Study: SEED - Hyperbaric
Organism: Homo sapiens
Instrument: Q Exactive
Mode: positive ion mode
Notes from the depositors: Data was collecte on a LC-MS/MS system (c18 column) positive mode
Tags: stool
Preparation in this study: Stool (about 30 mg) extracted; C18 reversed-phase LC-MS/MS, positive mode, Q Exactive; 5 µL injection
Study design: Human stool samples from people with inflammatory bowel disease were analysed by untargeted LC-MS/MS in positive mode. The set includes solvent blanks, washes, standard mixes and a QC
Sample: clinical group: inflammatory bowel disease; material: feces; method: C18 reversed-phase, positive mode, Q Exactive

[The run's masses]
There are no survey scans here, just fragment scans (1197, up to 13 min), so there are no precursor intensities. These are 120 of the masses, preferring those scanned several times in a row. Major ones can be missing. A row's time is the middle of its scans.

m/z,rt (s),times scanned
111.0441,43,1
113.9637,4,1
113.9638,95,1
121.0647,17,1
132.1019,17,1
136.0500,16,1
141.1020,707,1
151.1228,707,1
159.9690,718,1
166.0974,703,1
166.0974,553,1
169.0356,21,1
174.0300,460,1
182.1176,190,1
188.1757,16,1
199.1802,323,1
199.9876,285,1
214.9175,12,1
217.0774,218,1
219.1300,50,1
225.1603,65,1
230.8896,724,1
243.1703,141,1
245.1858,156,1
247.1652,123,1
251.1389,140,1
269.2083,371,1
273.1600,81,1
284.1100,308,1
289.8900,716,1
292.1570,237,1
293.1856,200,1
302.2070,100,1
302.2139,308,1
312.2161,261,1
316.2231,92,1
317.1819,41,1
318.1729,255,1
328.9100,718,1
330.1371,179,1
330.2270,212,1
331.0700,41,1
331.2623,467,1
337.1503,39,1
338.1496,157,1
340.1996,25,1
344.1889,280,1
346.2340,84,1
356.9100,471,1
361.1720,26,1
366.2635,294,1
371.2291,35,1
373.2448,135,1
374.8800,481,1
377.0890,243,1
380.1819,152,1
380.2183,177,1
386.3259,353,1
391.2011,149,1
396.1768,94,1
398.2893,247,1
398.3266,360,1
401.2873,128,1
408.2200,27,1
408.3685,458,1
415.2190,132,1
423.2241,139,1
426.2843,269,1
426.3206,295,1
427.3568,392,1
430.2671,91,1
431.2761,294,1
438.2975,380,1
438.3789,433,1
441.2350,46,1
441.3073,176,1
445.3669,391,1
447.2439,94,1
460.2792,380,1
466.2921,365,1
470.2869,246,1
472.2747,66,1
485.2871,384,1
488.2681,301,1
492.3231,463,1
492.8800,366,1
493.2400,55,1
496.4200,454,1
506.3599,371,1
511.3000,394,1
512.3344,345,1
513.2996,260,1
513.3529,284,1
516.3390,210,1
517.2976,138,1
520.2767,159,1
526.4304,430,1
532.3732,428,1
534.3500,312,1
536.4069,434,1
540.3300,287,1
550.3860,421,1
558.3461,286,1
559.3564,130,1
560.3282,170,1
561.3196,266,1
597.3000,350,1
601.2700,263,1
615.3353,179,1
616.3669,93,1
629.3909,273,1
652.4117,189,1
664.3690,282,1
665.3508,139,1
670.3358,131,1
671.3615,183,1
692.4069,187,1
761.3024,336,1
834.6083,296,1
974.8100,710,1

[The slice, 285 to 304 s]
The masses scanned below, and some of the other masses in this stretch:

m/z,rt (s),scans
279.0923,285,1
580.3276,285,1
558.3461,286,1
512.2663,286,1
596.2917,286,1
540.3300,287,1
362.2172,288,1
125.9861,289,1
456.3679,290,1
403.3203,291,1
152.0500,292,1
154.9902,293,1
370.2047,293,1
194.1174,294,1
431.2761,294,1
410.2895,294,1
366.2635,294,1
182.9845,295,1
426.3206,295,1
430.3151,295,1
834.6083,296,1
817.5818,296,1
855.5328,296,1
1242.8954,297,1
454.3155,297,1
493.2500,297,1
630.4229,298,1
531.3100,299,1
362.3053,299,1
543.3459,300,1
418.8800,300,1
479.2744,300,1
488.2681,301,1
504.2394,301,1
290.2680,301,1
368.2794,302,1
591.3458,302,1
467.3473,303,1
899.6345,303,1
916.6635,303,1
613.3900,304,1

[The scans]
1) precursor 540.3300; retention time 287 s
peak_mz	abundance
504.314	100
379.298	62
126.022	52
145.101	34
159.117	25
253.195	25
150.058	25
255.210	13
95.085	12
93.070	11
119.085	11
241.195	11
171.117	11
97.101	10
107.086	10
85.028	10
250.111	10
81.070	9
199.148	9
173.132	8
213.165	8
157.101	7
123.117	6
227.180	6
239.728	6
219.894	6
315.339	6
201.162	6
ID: Low-mass fragments fit 159.117 C12H15+, 145.101 C11H13+, 119.085 C9H11+, 95.085 C7H11+, 93.070 C7H9+. Formula: undetermined. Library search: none.

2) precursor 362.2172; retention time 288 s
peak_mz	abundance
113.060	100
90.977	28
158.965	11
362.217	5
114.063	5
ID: Low-mass fragments fit 113.060 C6H9O2+. Ranked ion formulas (unconfirmed): C17H32NO7+ 0.17. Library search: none.

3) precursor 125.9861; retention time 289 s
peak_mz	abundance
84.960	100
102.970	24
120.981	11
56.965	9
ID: Likely calcium adduct ion: CaC3H4NO2+. Estimated probability 0.65.

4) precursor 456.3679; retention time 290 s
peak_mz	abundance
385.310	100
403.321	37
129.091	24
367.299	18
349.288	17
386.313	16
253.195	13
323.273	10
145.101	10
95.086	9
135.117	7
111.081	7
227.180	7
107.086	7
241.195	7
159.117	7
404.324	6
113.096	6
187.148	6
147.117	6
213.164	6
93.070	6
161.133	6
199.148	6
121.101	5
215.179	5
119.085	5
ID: [M+NH4]+ of C26H46O5; a weak lead is CC(O)C(O)CCC(C)C1CCC2C3C(O)CC4CC(O)CCC4(C)C3CC(O)C12C or something close to it. Estimated probability 0.52. Likely class: Steroids and steroid derivatives.
Structure candidates for C26H46O5 [M+NH4]+, most likely first: 0.22 CC(O)C(O)CCC(C)C1CCC2C3C(O)CC4CC(O)CCC4(C)C3CC(O)C12C; 0.13 CC(CCC(O)CCO)C1CCC2C3C(O)CC4CC(O)CCC4(C)C3CC(O)C12C; 0.65 something else

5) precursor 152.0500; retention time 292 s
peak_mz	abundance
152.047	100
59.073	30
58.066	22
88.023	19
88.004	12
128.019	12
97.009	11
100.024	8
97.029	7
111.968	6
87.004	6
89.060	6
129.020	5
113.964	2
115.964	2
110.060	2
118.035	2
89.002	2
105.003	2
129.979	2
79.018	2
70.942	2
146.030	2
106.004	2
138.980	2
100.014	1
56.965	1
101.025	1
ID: Low-mass fragments fit 89.060 C4H9O2+, 58.066 C3H8N+. Formula: undetermined. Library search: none.

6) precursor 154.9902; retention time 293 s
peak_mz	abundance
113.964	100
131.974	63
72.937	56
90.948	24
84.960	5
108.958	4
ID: Likely inorganic or metal-containing ion. Estimated probability 0.80.

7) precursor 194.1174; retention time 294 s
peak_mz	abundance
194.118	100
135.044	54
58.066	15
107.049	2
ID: Precursor loses C3H9N to 135.044. Tentatively (4-carboxyphenyl)methyl-trimethylazanium, C[N+](C)(C)Cc1ccc(C(=O)O)cc1 (C11H16NO2, [M]+). Estimated probability 0.58.
Structure candidates for C11H16NO2 [M]+, most likely first: 0.58 (4-carboxyphenyl)methyl-trimethylazanium, C[N+](C)(C)Cc1ccc(C(=O)O)cc1; 0.06 (3-carboxyphenyl)methyl-trimethylazanium, C[N+](C)(C)Cc1cccc(C(=O)O)c1; 0.36 something else

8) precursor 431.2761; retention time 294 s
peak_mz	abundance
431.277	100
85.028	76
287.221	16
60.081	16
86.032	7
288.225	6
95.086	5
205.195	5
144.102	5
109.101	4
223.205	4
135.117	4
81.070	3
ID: Tentatively cholic acid, CC(CCC(=O)O)C1CCC2C3C(O)CC4CC(O)CCC4(C)C3CC(O)C12C (C24H40O5, [M+Na]+). Estimated probability 0.56. Likely class: Steroids and steroid derivatives. Another ion of the same compound would help confirm this.

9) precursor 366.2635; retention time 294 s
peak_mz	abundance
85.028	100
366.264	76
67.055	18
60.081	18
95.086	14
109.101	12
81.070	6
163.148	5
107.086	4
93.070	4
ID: A weak lead: CAR 14:3, C21H35NO4, [M+H]+. Estimated probability 0.68.

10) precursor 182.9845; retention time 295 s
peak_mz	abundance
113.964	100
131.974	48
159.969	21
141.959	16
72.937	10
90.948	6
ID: Likely inorganic or metal-containing ion. Estimated probability 0.80.

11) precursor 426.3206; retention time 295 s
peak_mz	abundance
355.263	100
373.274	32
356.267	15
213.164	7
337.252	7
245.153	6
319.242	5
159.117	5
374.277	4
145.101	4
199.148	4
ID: Elutes with scan 8, and together they fit one molecule, C24H40O5, as [M+Na]+ there and [M+NH4]+ here. Putatively cholic acid (C24H40O5, [M+NH4]+): CC(CCC(=O)O)C1CCC2C3C(O)CC4CC(O)CCC4(C)C3CC(O)C12C. Compound class: Lipids and lipid-like molecules / Steroids and steroid derivatives.

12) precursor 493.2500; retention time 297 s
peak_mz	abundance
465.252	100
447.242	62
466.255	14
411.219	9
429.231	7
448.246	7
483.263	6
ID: Ranked ion formulas (unconfirmed): C32H33N2O3+ 0.31. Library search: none.

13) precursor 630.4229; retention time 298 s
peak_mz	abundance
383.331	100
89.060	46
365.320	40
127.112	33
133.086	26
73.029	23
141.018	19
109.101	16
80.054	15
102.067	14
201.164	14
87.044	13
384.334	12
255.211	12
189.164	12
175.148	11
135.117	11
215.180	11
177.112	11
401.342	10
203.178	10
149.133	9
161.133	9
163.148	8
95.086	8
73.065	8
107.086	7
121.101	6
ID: Likely formula C33H56O10 ([M+NH4]+, ion C33H60NO10+). Estimated probability 0.71.

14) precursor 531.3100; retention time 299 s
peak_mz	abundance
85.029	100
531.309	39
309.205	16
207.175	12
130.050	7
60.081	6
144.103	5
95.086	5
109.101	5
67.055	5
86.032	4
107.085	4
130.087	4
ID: Best ion formula, uncertain: C26H47N2O7S+. Another ion of the same compound would help confirm this. Estimated probability 0.64.

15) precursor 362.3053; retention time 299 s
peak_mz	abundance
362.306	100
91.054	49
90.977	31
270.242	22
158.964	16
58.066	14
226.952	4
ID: Likely C[N+](C)(CCCCCCCCCCCCCC(=O)O)Cc1ccccc1 or a close isomer (C23H40NO2, [M]+). Estimated probability 0.72. Likely class: Benzene and substituted derivatives.

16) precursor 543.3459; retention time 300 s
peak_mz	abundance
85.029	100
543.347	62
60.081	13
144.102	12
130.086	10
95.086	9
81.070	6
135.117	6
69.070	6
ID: Low-mass fragments fit 144.102 C7H14NO2+, 130.086 C6H12NO2+, 95.086 C7H11+, 85.029 C4H5O2+, 60.081 C3H10N+. Ranked ion formulas (unconfirmed): C28H51N2O6S+ 0.64. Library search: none.

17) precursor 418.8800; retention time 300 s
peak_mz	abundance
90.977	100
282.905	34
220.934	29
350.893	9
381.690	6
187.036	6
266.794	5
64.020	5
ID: Likely inorganic or metal-containing ion. Estimated probability 0.80.

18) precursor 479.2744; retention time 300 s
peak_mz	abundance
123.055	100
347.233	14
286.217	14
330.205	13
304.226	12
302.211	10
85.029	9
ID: Precursor loses C5H8O4 to 347.233. Best ion formula, uncertain: C25H39N2O7+. Estimated probability 0.59.

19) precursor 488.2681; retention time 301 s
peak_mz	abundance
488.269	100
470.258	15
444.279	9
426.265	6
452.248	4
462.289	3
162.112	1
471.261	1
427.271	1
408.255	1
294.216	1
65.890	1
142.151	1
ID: Precursor loses H2O to 470.258, 2 H2O to 452.248, CO2 to 444.279. Low-mass fragments fit 162.112 C7H16NO3+. Formula: undetermined. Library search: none.

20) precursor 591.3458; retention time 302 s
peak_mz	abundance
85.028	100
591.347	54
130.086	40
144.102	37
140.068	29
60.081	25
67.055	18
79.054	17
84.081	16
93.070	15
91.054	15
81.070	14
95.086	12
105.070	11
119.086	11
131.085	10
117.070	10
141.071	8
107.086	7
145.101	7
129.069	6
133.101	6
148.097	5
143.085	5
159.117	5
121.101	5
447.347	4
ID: Low-mass fragments fit 144.102 C7H14NO2+, 130.086 C6H12NO2+, 85.028 C4H5O2+, 67.055 C5H7+, 60.081 C3H10N+. Formula: undetermined. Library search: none.

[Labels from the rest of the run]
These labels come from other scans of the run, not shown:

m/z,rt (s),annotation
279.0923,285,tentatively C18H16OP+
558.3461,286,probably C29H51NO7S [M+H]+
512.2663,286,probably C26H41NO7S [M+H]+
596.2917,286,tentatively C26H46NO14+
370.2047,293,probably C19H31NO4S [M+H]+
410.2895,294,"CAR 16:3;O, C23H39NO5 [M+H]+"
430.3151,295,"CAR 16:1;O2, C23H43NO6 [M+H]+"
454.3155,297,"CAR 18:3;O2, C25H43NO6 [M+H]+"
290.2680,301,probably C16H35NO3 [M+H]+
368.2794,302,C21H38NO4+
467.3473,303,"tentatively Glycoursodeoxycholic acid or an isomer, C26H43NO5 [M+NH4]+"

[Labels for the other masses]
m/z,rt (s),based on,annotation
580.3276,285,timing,probably [M+Na]+ of the molecule that gives 558.3461 (C29H51NO7S)
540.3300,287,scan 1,unlabelled
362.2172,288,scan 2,unlabelled
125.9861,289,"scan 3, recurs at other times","probably a calcium adduct ion (perhaps background, or a peak's tail)"
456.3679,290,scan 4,"tentatively CC(O)C(O)CCC(C)C1CCC2C3C(O)CC4CC(O)CCC4(C)C3CC(O)C12C or an isomer, C26H46O5 [M+NH4]+"
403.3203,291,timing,probably [M+H-2H2O]+ of the molecule that gives 456.3679 (C26H46O5)
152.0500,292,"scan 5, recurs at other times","unlabelled (perhaps background, or a peak's tail)"
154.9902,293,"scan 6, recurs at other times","probably an inorganic or metal-containing ion (perhaps background, or a peak's tail)"
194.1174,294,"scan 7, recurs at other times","tentatively (4-carboxyphenyl)methyl-trimethylazanium, C11H16NO2 [M]+, usually a lab contaminant (perhaps background, or a peak's tail)"
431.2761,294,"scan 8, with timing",probably [M+Na]+ of the molecule that gives 426.3206 (putatively cholic acid)
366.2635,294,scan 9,"tentatively CAR 14:3, C21H35NO4 [M+H]+"
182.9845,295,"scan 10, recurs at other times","probably an inorganic or metal-containing ion (perhaps background, or a peak's tail)"
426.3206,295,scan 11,"putatively cholic acid, C24H40O5 [M+NH4]+"
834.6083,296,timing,probably [2M+NH4]+ of the molecule that gives 426.3206 (putatively cholic acid)
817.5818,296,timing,probably [2M+H]+ of the molecule that gives 426.3206 (putatively cholic acid)
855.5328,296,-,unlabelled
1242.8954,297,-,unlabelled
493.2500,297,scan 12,unlabelled
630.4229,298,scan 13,probably C33H56O10 [M+NH4]+
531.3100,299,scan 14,tentatively C26H47N2O7S+
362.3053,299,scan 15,"likely C[N+](C)(CCCCCCCCCCCCCC(=O)O)Cc1ccccc1 or an isomer, C23H40NO2 [M]+"
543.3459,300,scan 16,unlabelled
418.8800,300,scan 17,probably an inorganic or metal-containing ion
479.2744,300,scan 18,tentatively C25H39N2O7+
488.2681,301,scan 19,unlabelled
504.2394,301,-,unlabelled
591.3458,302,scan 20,unlabelled
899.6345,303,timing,probably [2M+H]+ of the molecule that gives 467.3473 (tentatively Glycoursodeoxycholic acid or an isomer)
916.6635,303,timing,probably [2M+NH4]+ of the molecule that gives 467.3473 (tentatively Glycoursodeoxycholic acid or an isomer)
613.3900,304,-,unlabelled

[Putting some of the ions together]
- At 286 s, 2 masses probably come from one molecule, C29H51NO7S: 558.3461 [M+H]+ and 580.3276 [M+Na]+.
- At 290 s, 2 masses probably come from one molecule, tentatively CC(O)C(O)CCC(C)C1CCC2C3C(O)CC4CC(O)CCC4(C)C3CC(O)C12C or an isomer (C26H46O5): 456.3679 [M+NH4]+ and 403.3203 [M+H-2H2O]+.
- At 295 s, 4 masses probably come from one molecule, putatively cholic acid (C24H40O5): 426.3206 [M+NH4]+, 431.2761 [M+Na]+, 817.5818 [2M+H]+ and 834.6083 [2M+NH4]+.
- At 303 s, 3 masses probably come from one molecule, tentatively Glycoursodeoxycholic acid or an isomer (C26H43NO5): 467.3473 [M+NH4]+, 899.6345 [2M+H]+ and 916.6635 [2M+NH4]+.